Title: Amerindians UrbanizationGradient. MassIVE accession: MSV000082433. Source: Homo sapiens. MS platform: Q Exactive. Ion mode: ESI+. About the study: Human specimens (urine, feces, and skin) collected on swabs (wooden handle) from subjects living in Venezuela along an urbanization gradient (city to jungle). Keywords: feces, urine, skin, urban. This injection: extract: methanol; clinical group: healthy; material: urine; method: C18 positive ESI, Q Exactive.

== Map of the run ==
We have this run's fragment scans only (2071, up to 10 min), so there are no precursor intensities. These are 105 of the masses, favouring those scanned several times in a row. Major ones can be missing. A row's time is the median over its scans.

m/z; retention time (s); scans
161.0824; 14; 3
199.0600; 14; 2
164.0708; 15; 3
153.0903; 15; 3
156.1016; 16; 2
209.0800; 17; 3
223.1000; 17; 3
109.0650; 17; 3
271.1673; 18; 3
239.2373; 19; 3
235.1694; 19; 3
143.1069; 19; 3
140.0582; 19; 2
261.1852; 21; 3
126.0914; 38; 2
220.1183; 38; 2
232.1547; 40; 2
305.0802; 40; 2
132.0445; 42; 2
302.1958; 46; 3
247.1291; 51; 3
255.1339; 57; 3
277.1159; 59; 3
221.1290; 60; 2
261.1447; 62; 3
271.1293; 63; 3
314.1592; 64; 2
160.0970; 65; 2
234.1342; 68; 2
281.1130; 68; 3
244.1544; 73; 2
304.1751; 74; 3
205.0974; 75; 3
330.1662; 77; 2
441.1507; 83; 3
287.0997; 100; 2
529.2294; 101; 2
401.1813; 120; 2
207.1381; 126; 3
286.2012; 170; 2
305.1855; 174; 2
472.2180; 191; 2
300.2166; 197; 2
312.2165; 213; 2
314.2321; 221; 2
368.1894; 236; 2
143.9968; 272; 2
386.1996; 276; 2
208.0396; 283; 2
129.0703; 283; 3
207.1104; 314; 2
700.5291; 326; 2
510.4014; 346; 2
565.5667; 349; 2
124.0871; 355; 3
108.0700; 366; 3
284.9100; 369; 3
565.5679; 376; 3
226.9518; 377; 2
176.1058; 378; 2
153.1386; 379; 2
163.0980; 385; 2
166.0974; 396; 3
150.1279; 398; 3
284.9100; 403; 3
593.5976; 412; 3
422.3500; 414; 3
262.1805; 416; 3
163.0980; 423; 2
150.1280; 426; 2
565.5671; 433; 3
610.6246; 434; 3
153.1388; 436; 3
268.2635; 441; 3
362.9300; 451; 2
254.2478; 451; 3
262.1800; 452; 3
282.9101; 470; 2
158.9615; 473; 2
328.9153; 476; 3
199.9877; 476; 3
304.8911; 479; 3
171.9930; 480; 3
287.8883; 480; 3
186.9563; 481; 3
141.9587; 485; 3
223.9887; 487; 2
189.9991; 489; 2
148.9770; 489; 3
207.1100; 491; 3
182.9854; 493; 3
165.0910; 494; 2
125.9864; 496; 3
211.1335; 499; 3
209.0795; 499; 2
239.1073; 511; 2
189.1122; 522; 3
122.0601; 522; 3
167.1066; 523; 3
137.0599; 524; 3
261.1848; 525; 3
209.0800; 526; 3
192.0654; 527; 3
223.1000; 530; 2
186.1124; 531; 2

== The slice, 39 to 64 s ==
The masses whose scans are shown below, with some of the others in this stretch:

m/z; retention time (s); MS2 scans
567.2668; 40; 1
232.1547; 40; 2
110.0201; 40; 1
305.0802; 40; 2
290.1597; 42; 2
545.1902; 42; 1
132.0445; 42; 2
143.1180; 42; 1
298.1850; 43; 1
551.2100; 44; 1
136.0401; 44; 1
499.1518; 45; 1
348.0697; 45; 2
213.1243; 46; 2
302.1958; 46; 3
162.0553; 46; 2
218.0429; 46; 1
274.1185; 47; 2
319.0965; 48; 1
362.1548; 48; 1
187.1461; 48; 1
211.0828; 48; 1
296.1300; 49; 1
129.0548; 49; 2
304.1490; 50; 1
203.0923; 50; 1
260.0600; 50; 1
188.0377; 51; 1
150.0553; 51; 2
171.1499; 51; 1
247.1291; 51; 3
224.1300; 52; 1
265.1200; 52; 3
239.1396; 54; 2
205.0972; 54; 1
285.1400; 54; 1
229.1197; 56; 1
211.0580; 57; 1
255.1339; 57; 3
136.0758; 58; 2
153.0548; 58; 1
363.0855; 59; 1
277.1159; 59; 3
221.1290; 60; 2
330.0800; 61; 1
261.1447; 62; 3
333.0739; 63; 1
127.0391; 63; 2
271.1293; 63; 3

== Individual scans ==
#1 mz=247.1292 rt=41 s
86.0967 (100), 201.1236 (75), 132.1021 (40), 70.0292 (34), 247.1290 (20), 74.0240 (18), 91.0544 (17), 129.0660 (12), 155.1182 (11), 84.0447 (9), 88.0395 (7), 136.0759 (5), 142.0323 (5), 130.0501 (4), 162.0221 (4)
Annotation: Composition C10H19N2O5+; not identified further. (p = 1.00).
Peak assignments: 70.0292 C3H4NO+; 74.0240 C2H4NO2+; 84.0447 C4H6NO+; 86.0967 C5H12N+; 88.0395 C3H6NO2+; 91.0544 C7H7+; 129.0660 C5H9N2O2+; 130.0501 C5H8NO3+; 132.1021 C6H14NO2+; 136.0759 C8H10NO+; 155.1182 C8H15N2O+ loss of C2H4O4; 201.1236 C9H17N2O3+ loss of CH2O2; 247.1290 precursor

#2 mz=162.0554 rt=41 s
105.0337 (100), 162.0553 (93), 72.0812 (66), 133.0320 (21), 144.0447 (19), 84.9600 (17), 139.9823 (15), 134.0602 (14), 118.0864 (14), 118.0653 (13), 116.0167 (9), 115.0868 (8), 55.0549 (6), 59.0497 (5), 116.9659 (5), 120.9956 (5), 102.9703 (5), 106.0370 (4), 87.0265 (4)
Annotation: Composition C9H8NO2+; not identified further. (p = 0.91).
Chance of each structure for C9H9NO3 [M+H-H2O]+: Hippuric acid, O=C(O)CNC(=O)c1ccccc1, p=11%; none of these, p=89%
Peak assignments: 105.0337 C7H5O+ loss of C2H3NO; 118.0653 C8H8N+ loss of CO2; 134.0602 C8H8NO+ loss of CO; 144.0447 C9H6NO+ loss of H2O; 162.0553 precursor

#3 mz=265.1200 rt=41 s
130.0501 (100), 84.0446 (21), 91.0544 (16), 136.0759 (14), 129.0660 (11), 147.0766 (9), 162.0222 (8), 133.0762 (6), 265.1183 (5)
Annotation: C13H16N2O4, seen as [M+H]+. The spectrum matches Phenylacetylglutamine, NC(=O)CCC(NC(=O)Cc1ccccc1)C(=O)O (MSI level 2).
Peak assignments: 84.0446 C4H6NO+; 91.0544 C7H7+ benzyl/tropylium; 129.0660 C5H9N2O2+; 130.0501 C5H8NO3+ (piece *C(CCC(N)=O)C(=O)O); 136.0759 C8H10NO+ (piece *NC(=O)Cc1ccccc1); 147.0766 C5H11N2O3+ (piece *NC(CCC(N)=O)C(=O)O); 265.1183 precursor

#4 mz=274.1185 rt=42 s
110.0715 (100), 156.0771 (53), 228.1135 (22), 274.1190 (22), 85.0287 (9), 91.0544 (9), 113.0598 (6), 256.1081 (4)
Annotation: Level 2: C14H15N3O3 | [M+H]+ | O=C(Cc1ccccc1)NC(Cc1cnc[nH]1)C(=O)O.
Peak assignments: 91.0544 C7H7+ benzyl/tropylium; 110.0715 C5H8N3+ histidine immonium; 156.0771 C6H10N3O2+ (piece *NC(Cc1cnc[nH]1)C(=O)O); 228.1135 C13H14N3O+ loss of CH2O2; 256.1081 C14H14N3O2+ loss of H2O; 274.1190 precursor

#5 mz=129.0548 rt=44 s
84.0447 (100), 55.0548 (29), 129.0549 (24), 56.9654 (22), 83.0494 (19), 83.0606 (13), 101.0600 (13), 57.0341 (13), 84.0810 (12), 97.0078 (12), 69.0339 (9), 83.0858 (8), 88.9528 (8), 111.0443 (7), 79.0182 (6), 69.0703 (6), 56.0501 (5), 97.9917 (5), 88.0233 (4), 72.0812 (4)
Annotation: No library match. No formula scored well. Mass differences fit CO to 101.0600, CH2O2 to 83.0494, C2H2O3 to 55.0548. Small ions: 111.0443 C6H7O2+, 101.0600 C5H9O2+, 84.0447 C4H6NO+, 83.0606 C4H7N2+, 83.0494 C5H7O+, 69.0703 C5H9+, 69.0339 C4H5O+, 57.0341 C3H5O+, 56.0501 C3H6N+, 55.0548 C4H7+. Possible markers: 84.0447 (glutamate or glutamine fragment).

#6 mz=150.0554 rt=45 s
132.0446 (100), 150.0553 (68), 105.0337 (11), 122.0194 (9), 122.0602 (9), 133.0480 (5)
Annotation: C8H8NO2+; most likely C8H7NO2 as [M+H]+. No structure assigned. (p = 0.85).
Peak assignments: 105.0337 C7H5O+ loss of CH3NO; 122.0602 C7H8NO+ loss of CO; 132.0446 C8H6NO+ loss of H2O; 150.0553 precursor

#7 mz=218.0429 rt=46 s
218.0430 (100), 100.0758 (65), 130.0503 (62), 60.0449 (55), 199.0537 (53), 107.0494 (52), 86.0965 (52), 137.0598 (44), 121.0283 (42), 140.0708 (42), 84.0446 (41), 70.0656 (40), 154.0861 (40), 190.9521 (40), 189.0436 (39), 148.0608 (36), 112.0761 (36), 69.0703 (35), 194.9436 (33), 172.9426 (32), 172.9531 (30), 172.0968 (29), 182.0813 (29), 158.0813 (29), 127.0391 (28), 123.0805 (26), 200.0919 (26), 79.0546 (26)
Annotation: Ion formula probably C9H9NNaO4+. This ion alone may not settle the call. Much of the strong signal is not assigned to this ion.

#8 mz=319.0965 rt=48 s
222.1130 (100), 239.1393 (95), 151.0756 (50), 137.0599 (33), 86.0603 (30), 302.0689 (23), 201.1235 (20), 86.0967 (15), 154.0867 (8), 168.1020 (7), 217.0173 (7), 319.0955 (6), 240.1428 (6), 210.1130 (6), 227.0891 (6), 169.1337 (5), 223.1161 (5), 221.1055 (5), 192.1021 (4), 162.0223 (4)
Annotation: C12H19N2O6S+; most likely C12H18N2O6S as [M+H]+. No structure assigned. (p = 0.82).
Chance of each structure for C12H18N2O6S [M+H]+: NCCCC(=O)NCCc1ccc(OS(=O)(=O)O)c(O)c1 (in silico), p=11%; none of these, p=89%
Peak assignments: 86.0603 C4H8NO+; 86.0967 C5H12N+; 137.0599 C8H9O2+; 151.0756 C9H11O2+; 154.0867 C8H12NO2+; 162.0223 C5H8NO3S+; 168.1020 C9H14NO2+; 169.1337 C9H17N2O+; 192.1021 C11H14NO2+; 201.1235 C9H17N2O3+; 210.1130 C11H16NO3+; 217.0173 C8H9O5S+; 222.1130 C12H16NO3+ loss of H3NO3S; 239.1393 C12H19N2O3+ loss of SO3; 302.0689 C12H16NO6S+ loss of NH3; 319.0955 precursor

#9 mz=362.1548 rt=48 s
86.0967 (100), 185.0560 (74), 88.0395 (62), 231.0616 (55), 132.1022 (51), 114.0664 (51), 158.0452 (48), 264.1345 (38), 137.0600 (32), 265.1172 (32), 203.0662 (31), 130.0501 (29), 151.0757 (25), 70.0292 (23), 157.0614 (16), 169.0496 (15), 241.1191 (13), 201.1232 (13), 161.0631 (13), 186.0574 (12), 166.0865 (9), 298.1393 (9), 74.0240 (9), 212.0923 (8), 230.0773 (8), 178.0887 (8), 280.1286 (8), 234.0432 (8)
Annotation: C14H24N3O8+; most likely C14H23N3O8 as [M+H]+. No structure assigned. (p = 0.97). Likely class: Polypeptides.
Chance of each structure for C14H23N3O8 [M+H]+: Asp-Asp-Ile, CCC(C)C(NC(=O)C(CC(=O)O)NC(=O)C(N)CC(=O)O)C(=O)O, p=13%; Asp-Asp-Leu, CC(C)CC(NC(=O)C(CC(=O)O)NC(=O)C(N)CC(=O)O)C(=O)O, p=11%; none of these, p=76%
Peak assignments: 70.0292 C3H4NO+; 74.0240 C2H4NO2+; 86.0967 C5H12N+; 88.0395 C3H6NO2+; 114.0664 C4H8N3O+; 130.0501 C5H8NO3+; 132.1022 C6H14NO2+; 137.0600 C8H9O2+; 151.0757 C9H11O2+; 157.0614 C6H9N2O3+; 158.0452 C6H8NO4+; 166.0865 C9H12NO2+; 169.0496 C8H9O4+; 185.0560 C7H9N2O4+; 201.1232 C9H17N2O3+; 203.0662 C7H11N2O5+; 212.0923 C10H14NO4+; 230.0773 C8H12N3O5+; 231.0616 C8H11N2O6+; 241.1191 C11H17N2O4+; 264.1345 C13H18N3O3+; 265.1172 C13H17N2O4+; 280.1286 C13H18N3O4+; 298.1393 C13H20N3O5+ loss of CH2O2 + H2O

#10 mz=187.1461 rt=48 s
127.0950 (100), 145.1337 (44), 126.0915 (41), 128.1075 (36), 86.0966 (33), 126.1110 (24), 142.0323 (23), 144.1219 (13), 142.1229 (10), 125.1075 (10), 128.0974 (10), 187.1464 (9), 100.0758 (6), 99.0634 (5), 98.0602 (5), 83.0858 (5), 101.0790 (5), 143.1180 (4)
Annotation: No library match. No formula scored well. Small ions: 145.1337 C7H17N2O+, 142.1229 C8H16NO+, 128.1075 C7H14NO+, 126.0915 C7H12NO+, 125.1075 C7H13N2+, 100.0758 C5H10NO+, 98.0602 C5H8NO+, 86.0966 C5H12N+, 83.0858 C6H11+. Possible markers: 86.0966 (leucine or isoleucine immonium).

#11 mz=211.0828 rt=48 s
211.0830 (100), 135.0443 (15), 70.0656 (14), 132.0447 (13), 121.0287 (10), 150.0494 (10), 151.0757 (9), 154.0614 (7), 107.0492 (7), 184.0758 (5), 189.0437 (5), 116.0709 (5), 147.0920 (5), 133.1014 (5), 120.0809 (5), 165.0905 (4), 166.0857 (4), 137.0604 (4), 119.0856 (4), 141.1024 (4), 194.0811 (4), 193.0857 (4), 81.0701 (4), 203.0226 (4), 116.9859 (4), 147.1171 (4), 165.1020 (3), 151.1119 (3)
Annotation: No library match. Candidate ion formulas, none certain: C8H11N4O3+ 0.33. Small ions: 147.0920 C9H11N2+, 137.0604 C8H9O2+, 120.0809 C8H10N+, 119.0856 C9H11+, 116.0709 C5H10NO2+, 81.0701 C6H9+, 70.0656 C4H8N+. Possible markers: 120.0809 (phenylalanine immonium), 70.0656 (proline immonium).

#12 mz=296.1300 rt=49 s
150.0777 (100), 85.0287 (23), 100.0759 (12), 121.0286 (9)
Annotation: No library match. No formula scored well. Small ions: 100.0759 C5H10NO+, 85.0287 C4H5O2+.

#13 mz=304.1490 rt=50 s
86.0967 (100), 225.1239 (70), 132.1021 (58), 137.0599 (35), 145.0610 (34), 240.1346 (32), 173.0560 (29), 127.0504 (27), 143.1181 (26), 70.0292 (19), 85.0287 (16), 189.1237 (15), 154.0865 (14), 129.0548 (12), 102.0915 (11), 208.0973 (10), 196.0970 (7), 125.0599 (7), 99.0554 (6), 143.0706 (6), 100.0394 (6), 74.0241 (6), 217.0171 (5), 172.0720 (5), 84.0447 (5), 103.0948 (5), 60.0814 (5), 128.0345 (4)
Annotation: C12H22N3O6+; most likely C12H21N3O6 as [M+H]+. No structure assigned. (p = 0.94).
Chance of each structure for C12H21N3O6 [M+H]+: Asp-Gly-Leu, CC(C)CC(NC(=O)CNC(=O)C(N)CC(=O)O)C(=O)O, p=16%; Asp-Gly-Ile, CCC(C)C(NC(=O)CNC(=O)C(N)CC(=O)O)C(=O)O, p=9%; none of these, p=75%
Peak assignments: 60.0814 C3H10N+; 70.0292 C3H4NO+; 74.0241 C2H4NO2+; 84.0447 C4H6NO+; 85.0287 C4H5O2+; 86.0967 C5H12N+; 99.0554 C4H7N2O+; 100.0394 C4H6NO2+; 102.0915 C5H12NO+; 125.0599 C7H9O2+; 127.0504 C5H7N2O2+; 128.0345 C5H6NO3+; 129.0548 C6H9O3+; 132.1021 C6H14NO2+; 137.0599 C8H9O2+; 143.0706 C7H11O3+; 143.1181 C7H15N2O+; 145.0610 C5H9N2O3+; 154.0865 C8H12NO2+; 172.0720 C6H10N3O3+; 173.0560 C6H9N2O4+; 189.1237 C8H17N2O3+; 196.0970 C10H14NO3+; 208.0973 C11H14NO3+; 225.1239 C11H17N2O3+ loss of CH5NO3; 240.1346 C11H18N3O3+ loss of CH2O2 + H2O

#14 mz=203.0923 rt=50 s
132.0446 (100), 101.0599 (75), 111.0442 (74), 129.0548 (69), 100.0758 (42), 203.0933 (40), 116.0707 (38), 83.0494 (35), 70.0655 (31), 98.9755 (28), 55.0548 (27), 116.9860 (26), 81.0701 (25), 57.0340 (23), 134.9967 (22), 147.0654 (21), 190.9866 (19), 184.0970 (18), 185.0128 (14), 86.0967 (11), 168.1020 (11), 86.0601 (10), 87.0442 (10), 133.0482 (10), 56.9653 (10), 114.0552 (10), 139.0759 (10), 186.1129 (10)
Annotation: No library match. No formula scored well. Mass differences fit C6H10O4 to 57.0340. Small ions: 129.0548 C6H9O3+, 111.0442 C6H7O2+, 101.0599 C5H9O2+, 100.0758 C5H10NO+, 87.0442 C4H7O2+, 86.0601 C4H8NO+, 83.0494 C5H7O+, 81.0701 C6H9+, 70.0655 C4H8N+, 57.0340 C3H5O+, 55.0548 C4H7+. Possible markers: 70.0655 (proline immonium).

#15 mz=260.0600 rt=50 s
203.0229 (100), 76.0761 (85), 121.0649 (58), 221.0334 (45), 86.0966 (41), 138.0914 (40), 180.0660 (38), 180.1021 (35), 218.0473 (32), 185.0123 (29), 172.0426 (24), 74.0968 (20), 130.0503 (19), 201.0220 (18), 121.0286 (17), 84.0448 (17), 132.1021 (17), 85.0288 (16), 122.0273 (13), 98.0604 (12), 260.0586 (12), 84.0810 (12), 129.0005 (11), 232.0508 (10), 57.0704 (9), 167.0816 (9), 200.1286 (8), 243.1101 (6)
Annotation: Ion formula probably C10H14NO5S+. A better scan would help confirm this. (p = 0.81).
Peak assignments: 57.0704 C4H9+; 76.0761 C3H10NO+; 84.0448 C4H6NO+; 84.0810 C5H10N+; 85.0288 C4H5O2+; 98.0604 C5H8NO+; 121.0286 C7H5O2+; 121.0649 C8H9O+; 122.0273 C3H8NO2S+; 129.0005 C5H5O2S+; 130.0503 C5H8NO3+; 138.0914 C8H12NO+; 172.0426 C7H10NO2S+ loss of C3H4O3; 180.0660 C9H10NO3+ loss of CH4O2S; 180.1021 C10H14NO2+ loss of SO3; 201.0220 C8H9O4S+ loss of C2H5NO; 218.0473 C8H12NO4S+ loss of C2H2O; 260.0586 precursor

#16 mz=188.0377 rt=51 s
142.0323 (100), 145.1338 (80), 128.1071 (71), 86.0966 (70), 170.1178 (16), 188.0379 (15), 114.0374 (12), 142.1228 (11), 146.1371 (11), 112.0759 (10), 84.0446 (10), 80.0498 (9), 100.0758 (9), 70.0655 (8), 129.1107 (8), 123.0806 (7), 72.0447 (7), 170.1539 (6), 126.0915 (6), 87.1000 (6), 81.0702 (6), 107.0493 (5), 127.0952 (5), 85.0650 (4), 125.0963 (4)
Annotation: C7H10NO3S+; most likely C7H9NO3S as [M+H]+. No structure assigned. Much of the strong signal is not assigned to this ion.

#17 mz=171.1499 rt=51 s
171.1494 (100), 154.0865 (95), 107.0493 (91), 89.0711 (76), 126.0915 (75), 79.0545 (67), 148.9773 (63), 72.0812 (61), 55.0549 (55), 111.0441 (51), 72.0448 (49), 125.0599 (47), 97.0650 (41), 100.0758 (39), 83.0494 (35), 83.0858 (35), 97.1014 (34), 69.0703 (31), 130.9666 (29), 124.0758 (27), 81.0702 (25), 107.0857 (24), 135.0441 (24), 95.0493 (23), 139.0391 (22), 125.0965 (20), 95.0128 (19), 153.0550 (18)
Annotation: C9H19N2O+; most likely C9H18N2O as [M+H]+. No structure assigned. A better scan would help confirm this. (p = 0.72).
Peak assignments: 55.0549 C4H7+; 69.0703 C5H9+; 72.0448 C3H6NO+ loss of C6H13N; 72.0812 C4H10N+ loss of C5H9NO; 79.0545 C6H7+; 81.0702 C6H9+ loss of C3H10N2O; 83.0494 C5H7O+ loss of C4H12N2; 83.0858 C6H11+ loss of C3H8N2O; 89.0711 C3H9N2O+ loss of C6H10; 97.0650 C6H9O+ loss of C3H10N2; 97.1014 C7H13+ loss of C2H6N2O; 100.0758 C5H10NO+ loss of C4H9N; 107.0857 C8H11+; 125.0965 C8H13O+ loss of CH6N2; 126.0915 C7H12NO+ loss of C2H7N; 171.1494 precursor

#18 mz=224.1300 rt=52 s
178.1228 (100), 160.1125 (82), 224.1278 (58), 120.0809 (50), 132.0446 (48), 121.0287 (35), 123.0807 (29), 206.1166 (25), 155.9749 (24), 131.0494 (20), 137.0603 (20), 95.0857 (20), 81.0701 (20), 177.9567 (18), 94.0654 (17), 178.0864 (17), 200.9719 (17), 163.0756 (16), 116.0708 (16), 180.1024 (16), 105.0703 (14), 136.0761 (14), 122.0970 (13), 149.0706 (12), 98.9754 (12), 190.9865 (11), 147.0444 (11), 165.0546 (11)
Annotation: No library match. No formula scored well. Small ions: 160.1125 C11H14N+, 136.0761 C8H10NO+, 123.0807 C8H11O+, 122.0970 C8H12N+, 120.0809 C8H10N+, 116.0708 C5H10NO2+, 105.0703 C8H9+, 95.0857 C7H11+, 94.0654 C6H8N+, 81.0701 C6H9+. Possible markers: 120.0809 (phenylalanine immonium).

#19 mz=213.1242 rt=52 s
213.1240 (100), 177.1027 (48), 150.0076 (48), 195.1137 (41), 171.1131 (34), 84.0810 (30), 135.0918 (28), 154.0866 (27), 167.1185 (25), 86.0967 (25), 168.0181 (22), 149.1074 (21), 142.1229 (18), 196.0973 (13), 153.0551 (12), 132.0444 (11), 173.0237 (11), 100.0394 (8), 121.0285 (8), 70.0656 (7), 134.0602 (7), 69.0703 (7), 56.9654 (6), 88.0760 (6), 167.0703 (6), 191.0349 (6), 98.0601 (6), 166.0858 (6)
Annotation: C10H17N2O3+; most likely C10H16N2O3 as [M+H]+. No structure assigned. A better scan would help confirm this. (p = 0.77).
Peak assignments: 69.0703 C5H9+; 70.0656 C4H8N+; 84.0810 C5H10N+; 86.0967 C5H12N+; 88.0760 C4H10NO+; 98.0601 C5H8NO+; 100.0394 C4H6NO2+; 121.0285 C7H5O2+; 132.0444 C8H6NO+; 134.0602 C8H8NO+; 135.0918 C8H11N2+ loss of C2H6O3; 142.1229 C8H16NO+ loss of C2HNO2; 149.1074 C9H13N2+ loss of CH2O2 + H2O; 153.0551 C8H9O3+ loss of C2H8N2; 154.0866 C8H12NO2+ loss of C2H5NO; 166.0858 C9H12NO2+ loss of CH5NO; 167.0703 C9H11O3+ loss of CH6N2; 167.1185 C9H15N2O+ loss of CH2O2; 171.1131 C8H15N2O2+ loss of C2H2O; 177.1027 C10H13N2O+ loss of 2 H2O; 195.1137 C10H15N2O2+ loss of H2O; 196.0973 C10H14NO3+ loss of NH3; 213.1240 precursor

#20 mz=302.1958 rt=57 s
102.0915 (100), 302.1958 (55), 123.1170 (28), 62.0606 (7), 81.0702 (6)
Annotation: [M+H]+ of C15H27NO5; best candidate, uncertain: CC1(C)CC(OC(=O)CCC(=O)O)CC(C)(C)N1CCO. (p = 0.66).
Chance of each structure for C15H27NO5 [M+H]+: CC1(C)CC(OC(=O)CCC(=O)O)CC(C)(C)N1CCO, p=66%; CC1(C)CC(O)CC(C)(C)N1CCOC(=O)CCC(=O)O, p=5%; CCON1C(C)(C)CC(OC(=O)CCC(=O)O)CC1(C)C, p=4%; CC(O)N1C(C)(C)CC(OC(=O)CCC(=O)O)CC1(C)C, p=3%; none of these, p=22%
Peak assignments: 62.0606 C2H8NO+; 81.0702 C6H9+; 102.0915 C5H12NO+; 123.1170 C9H15+; 302.1958 precursor

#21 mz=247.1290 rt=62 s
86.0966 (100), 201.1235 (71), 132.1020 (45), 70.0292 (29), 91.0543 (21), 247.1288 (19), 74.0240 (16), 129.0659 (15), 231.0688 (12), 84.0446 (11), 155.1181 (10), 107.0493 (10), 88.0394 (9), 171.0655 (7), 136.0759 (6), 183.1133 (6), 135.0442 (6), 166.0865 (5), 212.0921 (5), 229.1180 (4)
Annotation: C10H19N2O5+; most likely C10H18N2O5 as [M+H]+. No structure assigned. (p = 0.96).
Chance of each structure for C10H18N2O5 [M+H]+: beta-Aspartylleucine, CC(C)CC(NC(=O)CC(N)C(=O)O)C(=O)O, p=43%; Asp-Ile, CCC(C)C(NC(=O)C(N)CC(=O)O)C(=O)O, p=3%; none of these, p=54%
Peak assignments: 70.0292 C3H4NO+; 74.0240 C2H4NO2+; 84.0446 C4H6NO+; 86.0966 C5H12N+; 88.0394 C3H6NO2+; 91.0543 C7H7+; 107.0493 C7H7O+; 129.0659 C5H9N2O2+; 132.1020 C6H14NO2+; 135.0442 C8H7O2+; 136.0759 C8H10NO+; 155.1181 C8H15N2O+ loss of C2H4O4; 166.0865 C9H12NO2+; 171.0655 C8H11O4+ loss of C2H8N2O; 183.1133 C9H15N2O2+ loss of CH2O2 + H2O; 201.1235 C9H17N2O3+ loss of CH2O2; 212.0921 C10H14NO4+ loss of H2O + NH3; 229.1180 C10H17N2O4+ loss of H2O; 247.1288 precursor

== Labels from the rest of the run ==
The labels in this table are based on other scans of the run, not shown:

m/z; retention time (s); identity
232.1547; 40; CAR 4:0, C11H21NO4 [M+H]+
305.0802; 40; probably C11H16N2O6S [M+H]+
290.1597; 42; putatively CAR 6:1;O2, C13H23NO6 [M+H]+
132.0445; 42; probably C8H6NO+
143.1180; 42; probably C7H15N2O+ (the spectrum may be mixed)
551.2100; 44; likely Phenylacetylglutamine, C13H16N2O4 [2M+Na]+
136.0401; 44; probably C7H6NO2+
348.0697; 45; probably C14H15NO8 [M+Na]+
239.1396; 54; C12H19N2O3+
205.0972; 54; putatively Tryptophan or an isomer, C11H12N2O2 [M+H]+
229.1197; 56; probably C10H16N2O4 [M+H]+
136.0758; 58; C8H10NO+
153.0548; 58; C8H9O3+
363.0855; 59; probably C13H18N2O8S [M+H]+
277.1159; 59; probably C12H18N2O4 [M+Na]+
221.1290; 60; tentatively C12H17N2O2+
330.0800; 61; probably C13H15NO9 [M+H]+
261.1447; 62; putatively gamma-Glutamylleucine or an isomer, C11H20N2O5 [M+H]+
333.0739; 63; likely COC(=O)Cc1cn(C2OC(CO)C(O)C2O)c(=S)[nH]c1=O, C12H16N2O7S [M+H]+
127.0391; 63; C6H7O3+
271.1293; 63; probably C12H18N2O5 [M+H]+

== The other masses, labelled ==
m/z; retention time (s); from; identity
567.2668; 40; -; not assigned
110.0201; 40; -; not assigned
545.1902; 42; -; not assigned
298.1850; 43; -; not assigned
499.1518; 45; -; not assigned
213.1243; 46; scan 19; probably C10H16N2O3 [M+H]+
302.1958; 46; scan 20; tentatively CC1(C)CC(OC(=O)CCC(=O)O)CC(C)(C)N1CCO, C15H27NO5 [M+H]+, usually a lab contaminant
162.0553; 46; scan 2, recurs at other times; C9H8NO2+ (perhaps background, or a peak's tail)
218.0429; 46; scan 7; tentatively C9H9NNaO4+ (the spectrum may be mixed)
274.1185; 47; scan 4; putatively O=C(Cc1ccccc1)NC(Cc1cnc[nH]1)C(=O)O, C14H15N3O3 [M+H]+
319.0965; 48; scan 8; probably C12H18N2O6S [M+H]+
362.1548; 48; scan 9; probably C14H23N3O8 [M+H]+
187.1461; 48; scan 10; not assigned
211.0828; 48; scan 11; not assigned
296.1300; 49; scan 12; not assigned
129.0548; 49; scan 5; not assigned
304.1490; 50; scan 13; probably C12H21N3O6 [M+H]+
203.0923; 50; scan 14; not assigned
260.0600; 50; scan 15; tentatively C10H14NO5S+
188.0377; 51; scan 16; probably C7H9NO3S [M+H]+ (the spectrum may be mixed)
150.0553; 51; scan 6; probably C8H7NO2 [M+H]+
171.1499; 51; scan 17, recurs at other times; probably C9H18N2O [M+H]+ (perhaps background, or a peak's tail)
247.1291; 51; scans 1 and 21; probably C10H18N2O5 [M+H]+
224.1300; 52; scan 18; not assigned
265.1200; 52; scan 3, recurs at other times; putatively Phenylacetylglutamine, C13H16N2O4 [M+H]+ (perhaps background, or a peak's tail)
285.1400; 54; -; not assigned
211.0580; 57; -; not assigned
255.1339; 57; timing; probably [M+H]+ of the molecule that gives 277.1159 (C12H18N2O4)

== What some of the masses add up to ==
- At 59 s, 2 masses probably come from one molecule, C12H18N2O4: 277.1159 [M+Na]+ and 255.1339 [M+H]+.